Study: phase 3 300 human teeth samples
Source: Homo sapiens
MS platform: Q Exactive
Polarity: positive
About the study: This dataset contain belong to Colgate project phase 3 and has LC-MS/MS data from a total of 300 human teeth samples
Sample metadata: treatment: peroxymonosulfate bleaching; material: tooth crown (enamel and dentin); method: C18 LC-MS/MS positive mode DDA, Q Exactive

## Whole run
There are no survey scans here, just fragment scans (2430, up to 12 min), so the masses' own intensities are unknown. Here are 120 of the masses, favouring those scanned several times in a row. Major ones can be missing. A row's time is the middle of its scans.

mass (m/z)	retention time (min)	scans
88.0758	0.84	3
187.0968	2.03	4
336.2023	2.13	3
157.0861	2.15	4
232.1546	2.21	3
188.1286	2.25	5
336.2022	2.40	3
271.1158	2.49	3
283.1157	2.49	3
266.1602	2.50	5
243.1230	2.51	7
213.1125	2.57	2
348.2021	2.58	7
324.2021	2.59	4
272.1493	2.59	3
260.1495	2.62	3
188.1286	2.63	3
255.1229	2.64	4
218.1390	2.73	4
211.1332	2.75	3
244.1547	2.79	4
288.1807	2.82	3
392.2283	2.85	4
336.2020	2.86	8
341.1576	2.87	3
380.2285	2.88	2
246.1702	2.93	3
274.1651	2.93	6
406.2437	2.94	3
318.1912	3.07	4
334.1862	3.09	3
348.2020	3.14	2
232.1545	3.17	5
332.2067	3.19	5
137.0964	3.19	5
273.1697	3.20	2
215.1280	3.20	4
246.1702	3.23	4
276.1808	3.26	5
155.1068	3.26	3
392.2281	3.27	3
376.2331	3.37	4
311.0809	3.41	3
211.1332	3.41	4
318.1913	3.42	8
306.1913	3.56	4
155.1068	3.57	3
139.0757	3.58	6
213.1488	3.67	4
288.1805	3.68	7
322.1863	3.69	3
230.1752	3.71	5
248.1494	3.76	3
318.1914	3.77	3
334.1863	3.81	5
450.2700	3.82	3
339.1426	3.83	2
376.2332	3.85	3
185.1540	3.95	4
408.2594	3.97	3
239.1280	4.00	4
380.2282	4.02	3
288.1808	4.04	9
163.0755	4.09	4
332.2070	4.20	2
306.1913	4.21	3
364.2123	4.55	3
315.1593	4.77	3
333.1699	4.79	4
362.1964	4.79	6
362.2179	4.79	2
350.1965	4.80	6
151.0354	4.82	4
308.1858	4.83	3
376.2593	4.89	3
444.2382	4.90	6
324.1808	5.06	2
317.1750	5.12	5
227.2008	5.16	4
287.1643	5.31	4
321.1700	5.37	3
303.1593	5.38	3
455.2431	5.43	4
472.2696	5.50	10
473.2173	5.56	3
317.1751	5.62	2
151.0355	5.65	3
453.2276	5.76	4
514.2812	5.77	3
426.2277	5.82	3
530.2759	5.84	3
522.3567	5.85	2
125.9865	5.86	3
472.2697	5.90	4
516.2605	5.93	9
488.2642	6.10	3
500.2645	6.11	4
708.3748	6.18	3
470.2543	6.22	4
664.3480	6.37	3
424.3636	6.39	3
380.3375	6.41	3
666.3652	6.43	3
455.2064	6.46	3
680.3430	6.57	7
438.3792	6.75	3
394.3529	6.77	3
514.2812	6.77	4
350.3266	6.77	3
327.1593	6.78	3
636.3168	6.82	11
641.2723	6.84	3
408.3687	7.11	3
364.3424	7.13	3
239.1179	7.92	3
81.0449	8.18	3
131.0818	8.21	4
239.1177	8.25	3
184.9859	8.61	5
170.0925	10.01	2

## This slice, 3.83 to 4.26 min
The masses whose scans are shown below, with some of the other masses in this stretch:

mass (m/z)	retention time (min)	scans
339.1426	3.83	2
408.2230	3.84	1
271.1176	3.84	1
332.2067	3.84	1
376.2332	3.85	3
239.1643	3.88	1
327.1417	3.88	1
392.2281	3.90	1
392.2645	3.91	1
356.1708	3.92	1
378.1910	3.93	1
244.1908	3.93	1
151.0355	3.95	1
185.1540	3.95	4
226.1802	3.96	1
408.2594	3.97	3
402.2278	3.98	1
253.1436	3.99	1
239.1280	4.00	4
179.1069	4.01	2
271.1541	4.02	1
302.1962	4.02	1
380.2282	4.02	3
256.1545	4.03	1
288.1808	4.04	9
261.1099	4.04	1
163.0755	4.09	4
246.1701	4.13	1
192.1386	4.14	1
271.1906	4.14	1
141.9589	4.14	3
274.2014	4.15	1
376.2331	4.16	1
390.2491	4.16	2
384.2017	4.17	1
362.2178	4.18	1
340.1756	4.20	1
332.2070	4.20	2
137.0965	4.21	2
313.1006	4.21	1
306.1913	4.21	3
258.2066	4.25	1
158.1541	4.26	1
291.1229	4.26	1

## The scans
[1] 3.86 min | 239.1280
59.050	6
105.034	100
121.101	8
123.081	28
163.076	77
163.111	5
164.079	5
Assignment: Likely formula C13H18O4 ([M+H]+, ion C13H19O4+). (p = 0.94).
Peaks:
  m/z 59.050 C3H7O+
  m/z 105.034 C7H5O+
  m/z 121.101 C9H13+
  m/z 163.076 C10H11O2+ (loss of C3H8O2)
  m/z 163.111 C11H15O+ (loss of C2H4O3)
Ranked candidates for C13H18O4 [M+H]+:
  2-[2-(2-methoxyethoxy)ethoxy]-1-phenylethanone, COCCOCCOCC(=O)c1ccccc1 14%
  1-(2-hydroxypropoxy)propan-2-yl benzoate, CC(O)COCC(C)OC(=O)c1ccccc1 9%
  other 77%

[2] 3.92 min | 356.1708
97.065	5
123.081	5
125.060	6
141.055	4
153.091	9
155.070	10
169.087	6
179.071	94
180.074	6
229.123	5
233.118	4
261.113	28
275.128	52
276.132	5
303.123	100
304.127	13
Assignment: Likely formula C17H22O7 ([M+NH4]+, ion C17H26NO7+). (p = 0.96).
Peaks:
  m/z 97.065 C6H9O+
  m/z 125.060 C7H9O2+
  m/z 141.055 C7H9O3+
  m/z 153.091 C9H13O2+
  m/z 155.070 C8H11O3+
  m/z 169.087 C9H13O3+
  m/z 179.071 C10H11O3+
  m/z 229.123 C15H17O2+
  m/z 233.118 C14H17O3+
  m/z 261.113 C15H17O4+
  m/z 275.128 C16H19O4+
  m/z 303.123 C17H19O5+ (loss of 2 H2O + NH3)

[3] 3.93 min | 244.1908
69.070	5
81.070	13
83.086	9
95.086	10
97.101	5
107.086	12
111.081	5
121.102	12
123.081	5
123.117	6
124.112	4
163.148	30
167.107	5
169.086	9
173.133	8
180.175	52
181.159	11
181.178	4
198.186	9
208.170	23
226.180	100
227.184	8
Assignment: Likely formula C13H25NO3 ([M+H]+, ion C13H26NO3+). (p = 0.97). Class: Fatty Acyls.
Peaks:
  m/z 69.070 C5H9+
  m/z 81.070 C6H9+
  m/z 83.086 C6H11+
  m/z 95.086 C7H11+
  m/z 97.101 C7H13+
  m/z 107.086 C8H11+
  m/z 111.081 C7H11O+
  m/z 121.102 C9H13+
  m/z 123.117 C9H15+
  m/z 124.112 C8H14N+
  m/z 163.148 C12H19+
  m/z 167.107 C10H15O2+
  m/z 173.133 C13H17+
  m/z 180.175 C12H22N+ (loss of CH2O2 + H2O)
  m/z 181.159 C12H21O+ (loss of CH5NO2)
  m/z 198.186 C12H24NO+ (loss of CH2O2)
  m/z 208.170 C13H22NO+ (loss of 2 H2O)
  m/z 226.180 C13H24NO2+ (loss of H2O)
Ranked candidates for C13H25NO3 [M+H]+:
  13-amino-13-oxotridecanoic acid, NC(=O)CCCCCCCCCCCC(=O)O (in silico) 21%
  other 79%

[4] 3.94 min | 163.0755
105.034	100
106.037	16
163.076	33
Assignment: The ion is C10H11O2+. May be an in-source fragment. (p = 1.00).
Peaks:
  m/z 105.034 C7H5O+ (loss of C3H6O)
  m/z 163.076 precursor

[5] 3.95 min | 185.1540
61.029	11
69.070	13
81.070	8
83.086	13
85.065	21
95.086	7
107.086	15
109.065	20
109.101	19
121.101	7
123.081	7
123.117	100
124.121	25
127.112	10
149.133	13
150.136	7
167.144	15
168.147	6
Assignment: Likely formula C11H20O2 ([M+H]+, ion C11H21O2+). (p = 0.96).
Peaks:
  m/z 61.029 C2H5O2+
  m/z 69.070 C5H9+
  m/z 81.070 C6H9+
  m/z 83.086 C6H11+
  m/z 85.065 C5H9O+
  m/z 95.086 C7H11+ (loss of C4H10O2)
  m/z 107.086 C8H11+
  m/z 109.101 C8H13+ (loss of C3H8O2)
  m/z 121.101 C9H13+
  m/z 123.117 C9H15+ (loss of C2H6O2)
  m/z 127.112 C8H15O+ (loss of C3H6O)
  m/z 149.133 C11H17+ (loss of 2 H2O)
  m/z 167.144 C11H19O+ (loss of H2O)

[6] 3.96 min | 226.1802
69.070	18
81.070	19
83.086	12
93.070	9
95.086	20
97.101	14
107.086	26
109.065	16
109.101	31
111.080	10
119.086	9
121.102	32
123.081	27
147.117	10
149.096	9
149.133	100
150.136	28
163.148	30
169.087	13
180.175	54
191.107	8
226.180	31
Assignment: Appears at about the same time as scan 3, and together they fit one molecule, C13H25NO3, as [M+H]+ there and [M+H-H2O]+ here. That would make the ion C13H24NO2+.
Peaks:
  m/z 69.070 C5H9+
  m/z 81.070 C6H9+
  m/z 83.086 C6H11+
  m/z 93.070 C7H9+
  m/z 95.086 C7H11+
  m/z 97.101 C7H13+
  m/z 107.086 C8H11+
  m/z 109.065 C7H9O+
  m/z 109.101 C8H13+
  m/z 111.080 C7H11O+
  m/z 119.086 C9H11+
  m/z 121.102 C9H13+
  m/z 147.117 C11H15+
  m/z 149.096 C10H13O+
  m/z 149.133 C11H17+ (loss of C2H7NO2)
  m/z 163.148 C12H19+ (loss of CH5NO2)
  m/z 180.175 C12H22N+ (loss of CH2O2)
  m/z 226.180 precursor

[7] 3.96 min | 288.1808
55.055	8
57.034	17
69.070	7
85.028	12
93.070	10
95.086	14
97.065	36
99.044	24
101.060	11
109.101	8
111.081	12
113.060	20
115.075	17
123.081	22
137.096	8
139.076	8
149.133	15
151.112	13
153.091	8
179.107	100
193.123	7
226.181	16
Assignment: The ion is C14H26NO5+. (p = 1.00).
Peaks:
  m/z 55.055 C4H7+
  m/z 57.034 C3H5O+
  m/z 69.070 C5H9+
  m/z 85.028 C4H5O2+
  m/z 93.070 C7H9+
  m/z 95.086 C7H11+
  m/z 97.065 C6H9O+
  m/z 99.044 C5H7O2+
  m/z 101.060 C5H9O2+
  m/z 109.101 C8H13+
  m/z 111.081 C7H11O+
  m/z 113.060 C6H9O2+
  m/z 115.075 C6H11O2+
  m/z 137.096 C9H13O+
  m/z 139.076 C8H11O2+
  m/z 149.133 C11H17+
  m/z 151.112 C10H15O+
  m/z 153.091 C9H13O2+
  m/z 179.107 C11H15O2+
  m/z 193.123 C12H17O2+
  m/z 226.181 C13H24NO2+ (loss of CH2O3)

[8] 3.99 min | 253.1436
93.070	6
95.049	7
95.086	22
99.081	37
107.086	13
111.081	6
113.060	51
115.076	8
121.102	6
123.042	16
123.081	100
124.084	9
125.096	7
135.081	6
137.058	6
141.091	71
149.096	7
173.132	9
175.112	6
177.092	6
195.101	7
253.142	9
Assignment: The ion is C14H21O4+. (p = 0.99).
Peaks:
  m/z 93.070 C7H9+
  m/z 95.049 C6H7O+
  m/z 95.086 C7H11+
  m/z 99.081 C6H11O+
  m/z 107.086 C8H11+
  m/z 111.081 C7H11O+
  m/z 113.060 C6H9O2+
  m/z 115.076 C6H11O2+
  m/z 121.102 C9H13+
  m/z 125.096 C8H13O+
  m/z 135.081 C9H11O+
  m/z 141.091 C8H13O2+
  m/z 149.096 C10H13O+
  m/z 173.132 C13H17+ (loss of CH4O4)
  m/z 175.112 C12H15O+ (loss of C2H6O3)
  m/z 177.092 C11H13O2+ (loss of C3H8O2)
  m/z 253.142 precursor

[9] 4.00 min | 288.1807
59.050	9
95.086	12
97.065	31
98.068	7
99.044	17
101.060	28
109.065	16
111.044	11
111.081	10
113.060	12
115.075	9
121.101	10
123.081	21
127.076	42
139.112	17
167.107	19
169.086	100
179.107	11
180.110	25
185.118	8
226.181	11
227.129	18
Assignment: Likely formula C14H22O5 ([M+NH4]+, ion C14H26NO5+). (p = 0.76).
Peaks:
  m/z 59.050 C3H7O+
  m/z 95.086 C7H11+
  m/z 97.065 C6H9O+
  m/z 99.044 C5H7O2+
  m/z 101.060 C5H9O2+
  m/z 109.065 C7H9O+
  m/z 111.044 C6H7O2+
  m/z 111.081 C7H11O+
  m/z 113.060 C6H9O2+
  m/z 115.075 C6H11O2+
  m/z 121.101 C9H13+
  m/z 127.076 C7H11O2+
  m/z 139.112 C9H15O+
  m/z 167.107 C10H15O2+
  m/z 169.086 C9H13O3+
  m/z 179.107 C11H15O2+
  m/z 185.118 C10H17O3+
  m/z 226.181 C13H24NO2+ (loss of CH2O3)
  m/z 227.129 C12H19O4+ (loss of C2H7NO)

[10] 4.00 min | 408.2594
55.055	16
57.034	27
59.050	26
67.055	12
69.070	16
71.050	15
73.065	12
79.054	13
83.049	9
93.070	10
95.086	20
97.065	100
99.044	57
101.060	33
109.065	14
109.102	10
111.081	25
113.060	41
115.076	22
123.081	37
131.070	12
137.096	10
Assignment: Likely formula C19H34O8 ([M+NH4]+, ion C19H38NO8+). (p = 0.96).
Peaks:
  m/z 55.055 C4H7+
  m/z 57.034 C3H5O+
  m/z 59.050 C3H7O+
  m/z 67.055 C5H7+
  m/z 69.070 C5H9+
  m/z 71.050 C4H7O+
  m/z 73.065 C4H9O+
  m/z 79.054 C6H7+
  m/z 83.049 C5H7O+
  m/z 93.070 C7H9+
  m/z 95.086 C7H11+
  m/z 97.065 C6H9O+
  m/z 99.044 C5H7O2+
  m/z 101.060 C5H9O2+
  m/z 109.065 C7H9O+
  m/z 109.102 C8H13+
  m/z 111.081 C7H11O+
  m/z 113.060 C6H9O2+
  m/z 115.076 C6H11O2+
  m/z 131.070 C6H11O3+
  m/z 137.096 C9H13O+

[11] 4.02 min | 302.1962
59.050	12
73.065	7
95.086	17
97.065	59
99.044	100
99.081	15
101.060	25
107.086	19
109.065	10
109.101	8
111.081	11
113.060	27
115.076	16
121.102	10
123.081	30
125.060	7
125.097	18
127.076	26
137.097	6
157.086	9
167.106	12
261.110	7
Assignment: Likely formula C15H24O5 ([M+NH4]+, ion C15H28NO5+). (p = 0.97).
Peaks:
  m/z 59.050 C3H7O+
  m/z 73.065 C4H9O+
  m/z 95.086 C7H11+
  m/z 97.065 C6H9O+
  m/z 99.044 C5H7O2+
  m/z 99.081 C6H11O+
  m/z 101.060 C5H9O2+
  m/z 107.086 C8H11+
  m/z 109.065 C7H9O+
  m/z 109.101 C8H13+
  m/z 111.081 C7H11O+
  m/z 113.060 C6H9O2+
  m/z 115.076 C6H11O2+
  m/z 121.102 C9H13+
  m/z 125.060 C7H9O2+
  m/z 125.097 C8H13O+
  m/z 127.076 C7H11O2+
  m/z 137.097 C9H13O+
  m/z 157.086 C8H13O3+
  m/z 167.106 C10H15O2+

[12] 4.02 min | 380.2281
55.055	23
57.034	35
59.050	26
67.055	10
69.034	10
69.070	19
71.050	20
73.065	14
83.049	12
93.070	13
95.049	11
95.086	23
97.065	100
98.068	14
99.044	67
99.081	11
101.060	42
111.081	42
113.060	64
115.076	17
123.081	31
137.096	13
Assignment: Likely formula C17H30O8 ([M+NH4]+, ion C17H34NO8+). (p = 0.97).
Peaks:
  m/z 55.055 C4H7+
  m/z 57.034 C3H5O+
  m/z 59.050 C3H7O+
  m/z 67.055 C5H7+
  m/z 69.034 C4H5O+
  m/z 69.070 C5H9+
  m/z 71.050 C4H7O+
  m/z 73.065 C4H9O+
  m/z 83.049 C5H7O+
  m/z 93.070 C7H9+
  m/z 95.049 C6H7O+
  m/z 95.086 C7H11+
  m/z 97.065 C6H9O+
  m/z 99.044 C5H7O2+
  m/z 99.081 C6H11O+
  m/z 101.060 C5H9O2+
  m/z 111.081 C7H11O+
  m/z 113.060 C6H9O2+
  m/z 115.076 C6H11O2+
  m/z 137.096 C9H13O+

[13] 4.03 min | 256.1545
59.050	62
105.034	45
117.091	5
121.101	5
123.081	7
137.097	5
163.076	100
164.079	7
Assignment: Comes out with scan 1, and together they fit one molecule, C13H18O4, as [M+H]+ there and [M+NH4]+ here. The ion is then C13H22NO4+.
Peaks:
  m/z 59.050 C3H7O+
  m/z 105.034 C7H5O+
  m/z 117.091 C6H13O2+
  m/z 121.101 C9H13+
  m/z 137.097 C9H13O+
  m/z 163.076 C10H11O2+
Ranked candidates for C13H18O4 [M+NH4]+:
  1-(2-hydroxypropoxy)propan-2-yl benzoate, CC(O)COCC(C)OC(=O)c1ccccc1 13%
  1-(1-hydroxypropan-2-yloxy)propan-2-yl benzoate, CC(CO)OCC(C)OC(=O)c1ccccc1 10%
  2-(2-hydroxypropoxy)propyl benzoate, CC(O)COC(C)COC(=O)c1ccccc1 4%
  2-(1-hydroxypropan-2-yloxy)propyl benzoate, CC(CO)OC(C)COC(=O)c1ccccc1 3%
  other 70%

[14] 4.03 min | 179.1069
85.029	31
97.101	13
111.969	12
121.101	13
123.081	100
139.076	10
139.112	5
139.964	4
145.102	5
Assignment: The ion is C11H15O2+. (p = 1.00).
Peaks:
  m/z 85.029 C4H5O2+ (loss of C7H10)
  m/z 97.101 C7H13+ (loss of C4H2O2)
  m/z 121.101 C9H13+ (loss of C2H2O2)
  m/z 139.076 C8H11O2+ (loss of C3H4)

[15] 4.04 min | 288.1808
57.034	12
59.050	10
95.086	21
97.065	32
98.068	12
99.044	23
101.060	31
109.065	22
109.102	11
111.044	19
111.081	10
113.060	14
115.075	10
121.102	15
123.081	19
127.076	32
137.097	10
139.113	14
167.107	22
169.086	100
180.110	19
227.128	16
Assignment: Likely formula C14H22O5 ([M+NH4]+, ion C14H26NO5+). (p = 0.76).
Peaks:
  m/z 57.034 C3H5O+
  m/z 59.050 C3H7O+
  m/z 95.086 C7H11+
  m/z 97.065 C6H9O+
  m/z 99.044 C5H7O2+
  m/z 101.060 C5H9O2+
  m/z 109.065 C7H9O+
  m/z 109.102 C8H13+
  m/z 111.044 C6H7O2+
  m/z 111.081 C7H11O+
  m/z 113.060 C6H9O2+
  m/z 115.075 C6H11O2+
  m/z 121.102 C9H13+
  m/z 127.076 C7H11O2+
  m/z 137.097 C9H13O+
  m/z 139.113 C9H15O+
  m/z 167.107 C10H15O2+
  m/z 169.086 C9H13O3+
  m/z 227.128 C12H19O4+ (loss of C2H7NO)

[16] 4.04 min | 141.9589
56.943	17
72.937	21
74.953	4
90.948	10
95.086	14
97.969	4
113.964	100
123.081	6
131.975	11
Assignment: Likely iron adduct ion: FeC3H4NO2+. (p = 0.97)

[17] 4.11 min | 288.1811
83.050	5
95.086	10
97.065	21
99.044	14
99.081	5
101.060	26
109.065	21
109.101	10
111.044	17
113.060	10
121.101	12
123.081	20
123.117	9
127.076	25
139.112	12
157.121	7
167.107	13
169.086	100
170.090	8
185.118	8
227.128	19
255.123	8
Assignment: Likely formula C14H22O5 ([M+NH4]+, ion C14H26NO5+). (p = 0.77).
Peaks:
  m/z 83.050 C5H7O+
  m/z 95.086 C7H11+
  m/z 97.065 C6H9O+
  m/z 99.044 C5H7O2+
  m/z 99.081 C6H11O+
  m/z 101.060 C5H9O2+
  m/z 109.065 C7H9O+
  m/z 109.101 C8H13+
  m/z 111.044 C6H7O2+
  m/z 113.060 C6H9O2+
  m/z 121.101 C9H13+
  m/z 123.117 C9H15+
  m/z 127.076 C7H11O2+
  m/z 139.112 C9H15O+
  m/z 167.107 C10H15O2+
  m/z 169.086 C9H13O3+
  m/z 185.118 C10H17O3+
  m/z 227.128 C12H19O4+ (loss of C2H7NO)

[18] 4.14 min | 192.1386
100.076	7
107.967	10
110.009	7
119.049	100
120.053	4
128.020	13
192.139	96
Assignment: The ion is C12H18NO+. (p = 1.00). Class: Benzene and substituted derivatives.
Peaks:
  m/z 100.076 C5H10NO+ (loss of C7H8)
  m/z 119.049 C8H7O+ (loss of C4H11N)
  m/z 192.139 precursor

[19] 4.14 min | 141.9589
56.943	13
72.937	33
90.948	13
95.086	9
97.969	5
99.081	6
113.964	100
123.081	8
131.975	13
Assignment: Likely iron adduct ion: FeC3H4NO2+. (p = 0.97)

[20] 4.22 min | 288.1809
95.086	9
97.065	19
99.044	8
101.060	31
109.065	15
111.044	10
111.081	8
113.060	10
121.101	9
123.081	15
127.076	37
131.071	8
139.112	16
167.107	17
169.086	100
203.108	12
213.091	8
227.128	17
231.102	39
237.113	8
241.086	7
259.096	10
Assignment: Likely formula C14H22O5 ([M+NH4]+, ion C14H26NO5+). (p = 0.75).
Peaks:
  m/z 95.086 C7H11+
  m/z 97.065 C6H9O+
  m/z 99.044 C5H7O2+
  m/z 101.060 C5H9O2+
  m/z 109.065 C7H9O+
  m/z 111.044 C6H7O2+
  m/z 111.081 C7H11O+
  m/z 113.060 C6H9O2+
  m/z 121.101 C9H13+
  m/z 127.076 C7H11O2+
  m/z 131.071 C6H11O3+
  m/z 139.112 C9H15O+
  m/z 167.107 C10H15O2+
  m/z 169.086 C9H13O3+
  m/z 227.128 C12H19O4+ (loss of C2H7NO)

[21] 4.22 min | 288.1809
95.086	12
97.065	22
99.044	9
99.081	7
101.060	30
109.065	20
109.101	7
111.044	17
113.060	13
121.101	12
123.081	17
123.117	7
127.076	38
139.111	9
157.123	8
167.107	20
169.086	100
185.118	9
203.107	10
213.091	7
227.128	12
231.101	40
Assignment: Likely formula C14H22O5 ([M+NH4]+, ion C14H26NO5+). (p = 0.75).
Peaks:
  m/z 95.086 C7H11+
  m/z 97.065 C6H9O+
  m/z 99.044 C5H7O2+
  m/z 99.081 C6H11O+
  m/z 101.060 C5H9O2+
  m/z 109.065 C7H9O+
  m/z 109.101 C8H13+
  m/z 111.044 C6H7O2+
  m/z 113.060 C6H9O2+
  m/z 121.101 C9H13+
  m/z 123.117 C9H15+
  m/z 127.076 C7H11O2+
  m/z 139.111 C9H15O+
  m/z 157.123 C9H17O2+
  m/z 167.107 C10H15O2+
  m/z 169.086 C9H13O3+
  m/z 185.118 C10H17O3+
  m/z 203.107 C13H15O2+
  m/z 227.128 C12H19O4+ (loss of C2H7NO)

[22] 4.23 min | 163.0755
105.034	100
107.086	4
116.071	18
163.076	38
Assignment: Likely formula C10H10O2 ([M+H]+, ion C10H11O2+). (p = 0.88).
Peaks:
  m/z 105.034 C7H5O+ (loss of C3H6O)
  m/z 107.086 C8H11+ (loss of C2O2)
  m/z 163.076 precursor
Ranked candidates for C10H10O2 [M+H]+:
  Allyl benzoate, C=CCOC(=O)c1ccccc1 25%
  1-hexa-1,3,5-triynoxybutan-2-ol, C#CC#CC#COCC(O)CC 15%
  Benzoylacetone, CC(=O)CC(=O)c1ccccc1 10%
  other 50%

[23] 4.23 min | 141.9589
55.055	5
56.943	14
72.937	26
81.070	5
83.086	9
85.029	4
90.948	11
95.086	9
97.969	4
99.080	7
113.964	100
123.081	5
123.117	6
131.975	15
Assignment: Likely iron adduct ion: FeC3H4NO2+. (p = 0.97)

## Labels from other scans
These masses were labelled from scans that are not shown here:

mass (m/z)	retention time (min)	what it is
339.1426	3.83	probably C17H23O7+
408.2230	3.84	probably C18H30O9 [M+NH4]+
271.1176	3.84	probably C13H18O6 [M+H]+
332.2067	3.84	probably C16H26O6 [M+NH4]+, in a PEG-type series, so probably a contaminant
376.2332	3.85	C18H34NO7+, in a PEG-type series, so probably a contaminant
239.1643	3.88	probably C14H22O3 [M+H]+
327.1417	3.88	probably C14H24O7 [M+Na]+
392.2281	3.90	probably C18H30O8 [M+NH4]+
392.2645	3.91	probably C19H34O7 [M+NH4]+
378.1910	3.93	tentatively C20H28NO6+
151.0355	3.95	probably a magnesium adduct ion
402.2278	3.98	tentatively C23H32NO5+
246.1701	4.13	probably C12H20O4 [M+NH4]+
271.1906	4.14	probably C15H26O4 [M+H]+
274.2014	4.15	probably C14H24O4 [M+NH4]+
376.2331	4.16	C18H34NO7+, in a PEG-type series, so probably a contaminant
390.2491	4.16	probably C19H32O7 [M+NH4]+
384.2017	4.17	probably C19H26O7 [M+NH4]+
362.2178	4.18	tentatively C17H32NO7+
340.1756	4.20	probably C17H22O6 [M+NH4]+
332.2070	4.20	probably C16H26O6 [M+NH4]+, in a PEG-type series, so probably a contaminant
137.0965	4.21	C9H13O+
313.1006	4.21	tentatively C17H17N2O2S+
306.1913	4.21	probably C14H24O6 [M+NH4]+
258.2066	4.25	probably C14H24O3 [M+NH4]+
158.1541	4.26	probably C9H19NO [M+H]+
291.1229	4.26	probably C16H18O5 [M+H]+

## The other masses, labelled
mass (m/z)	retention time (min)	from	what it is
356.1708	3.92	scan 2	probably C17H22O7 [M+NH4]+
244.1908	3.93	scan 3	probably C13H25NO3 [M+H]+
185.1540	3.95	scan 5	probably C11H20O2 [M+H]+
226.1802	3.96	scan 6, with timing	probably [M+H-H2O]+ of the molecule that gives 244.1908 (C13H25NO3)
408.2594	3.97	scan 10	probably C19H34O8 [M+NH4]+
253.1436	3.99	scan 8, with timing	probably [M+H-H2O]+ of the molecule that gives 288.1808 (C14H22O5), in a PEG-type series, so probably a contaminant
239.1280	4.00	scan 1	probably C13H18O4 [M+H]+
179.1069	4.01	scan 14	C11H15O2+
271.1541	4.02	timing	probably [M+H]+ of the molecule that gives 288.1808 (C14H22O5), in a PEG-type series, so probably a contaminant
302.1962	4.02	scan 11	probably C15H24O5 [M+NH4]+
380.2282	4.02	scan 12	probably C17H30O8 [M+NH4]+
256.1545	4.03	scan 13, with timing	probably [M+NH4]+ of the molecule that gives 239.1280 (C13H18O4)
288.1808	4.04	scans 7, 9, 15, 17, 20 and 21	probably C14H22O5 [M+NH4]+, in a PEG-type series, so probably a contaminant
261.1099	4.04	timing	probably [M+Na]+ of the molecule that gives 239.1280 (C13H18O4)
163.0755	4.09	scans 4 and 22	probably C10H10O2 [M+H]+
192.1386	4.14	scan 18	C12H18NO+
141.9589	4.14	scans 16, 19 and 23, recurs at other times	probably an iron adduct ion (perhaps background, or a peak's tail)

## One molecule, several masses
- At 3.93 min, 2 masses probably come from one molecule, C13H25NO3: 244.1908 [M+H]+ and 226.1802 [M+H-H2O]+.
- At 4.00 min, 3 masses probably come from one molecule, C13H18O4: 239.1280 [M+H]+, 261.1099 [M+Na]+ and 256.1545 [M+NH4]+.
- At 4.04 min, 3 masses probably come from one molecule, C14H22O5, in a PEG-type series, so probably a contaminant: 288.1808 [M+NH4]+, 271.1541 [M+H]+ and 253.1436 [M+H-H2O]+.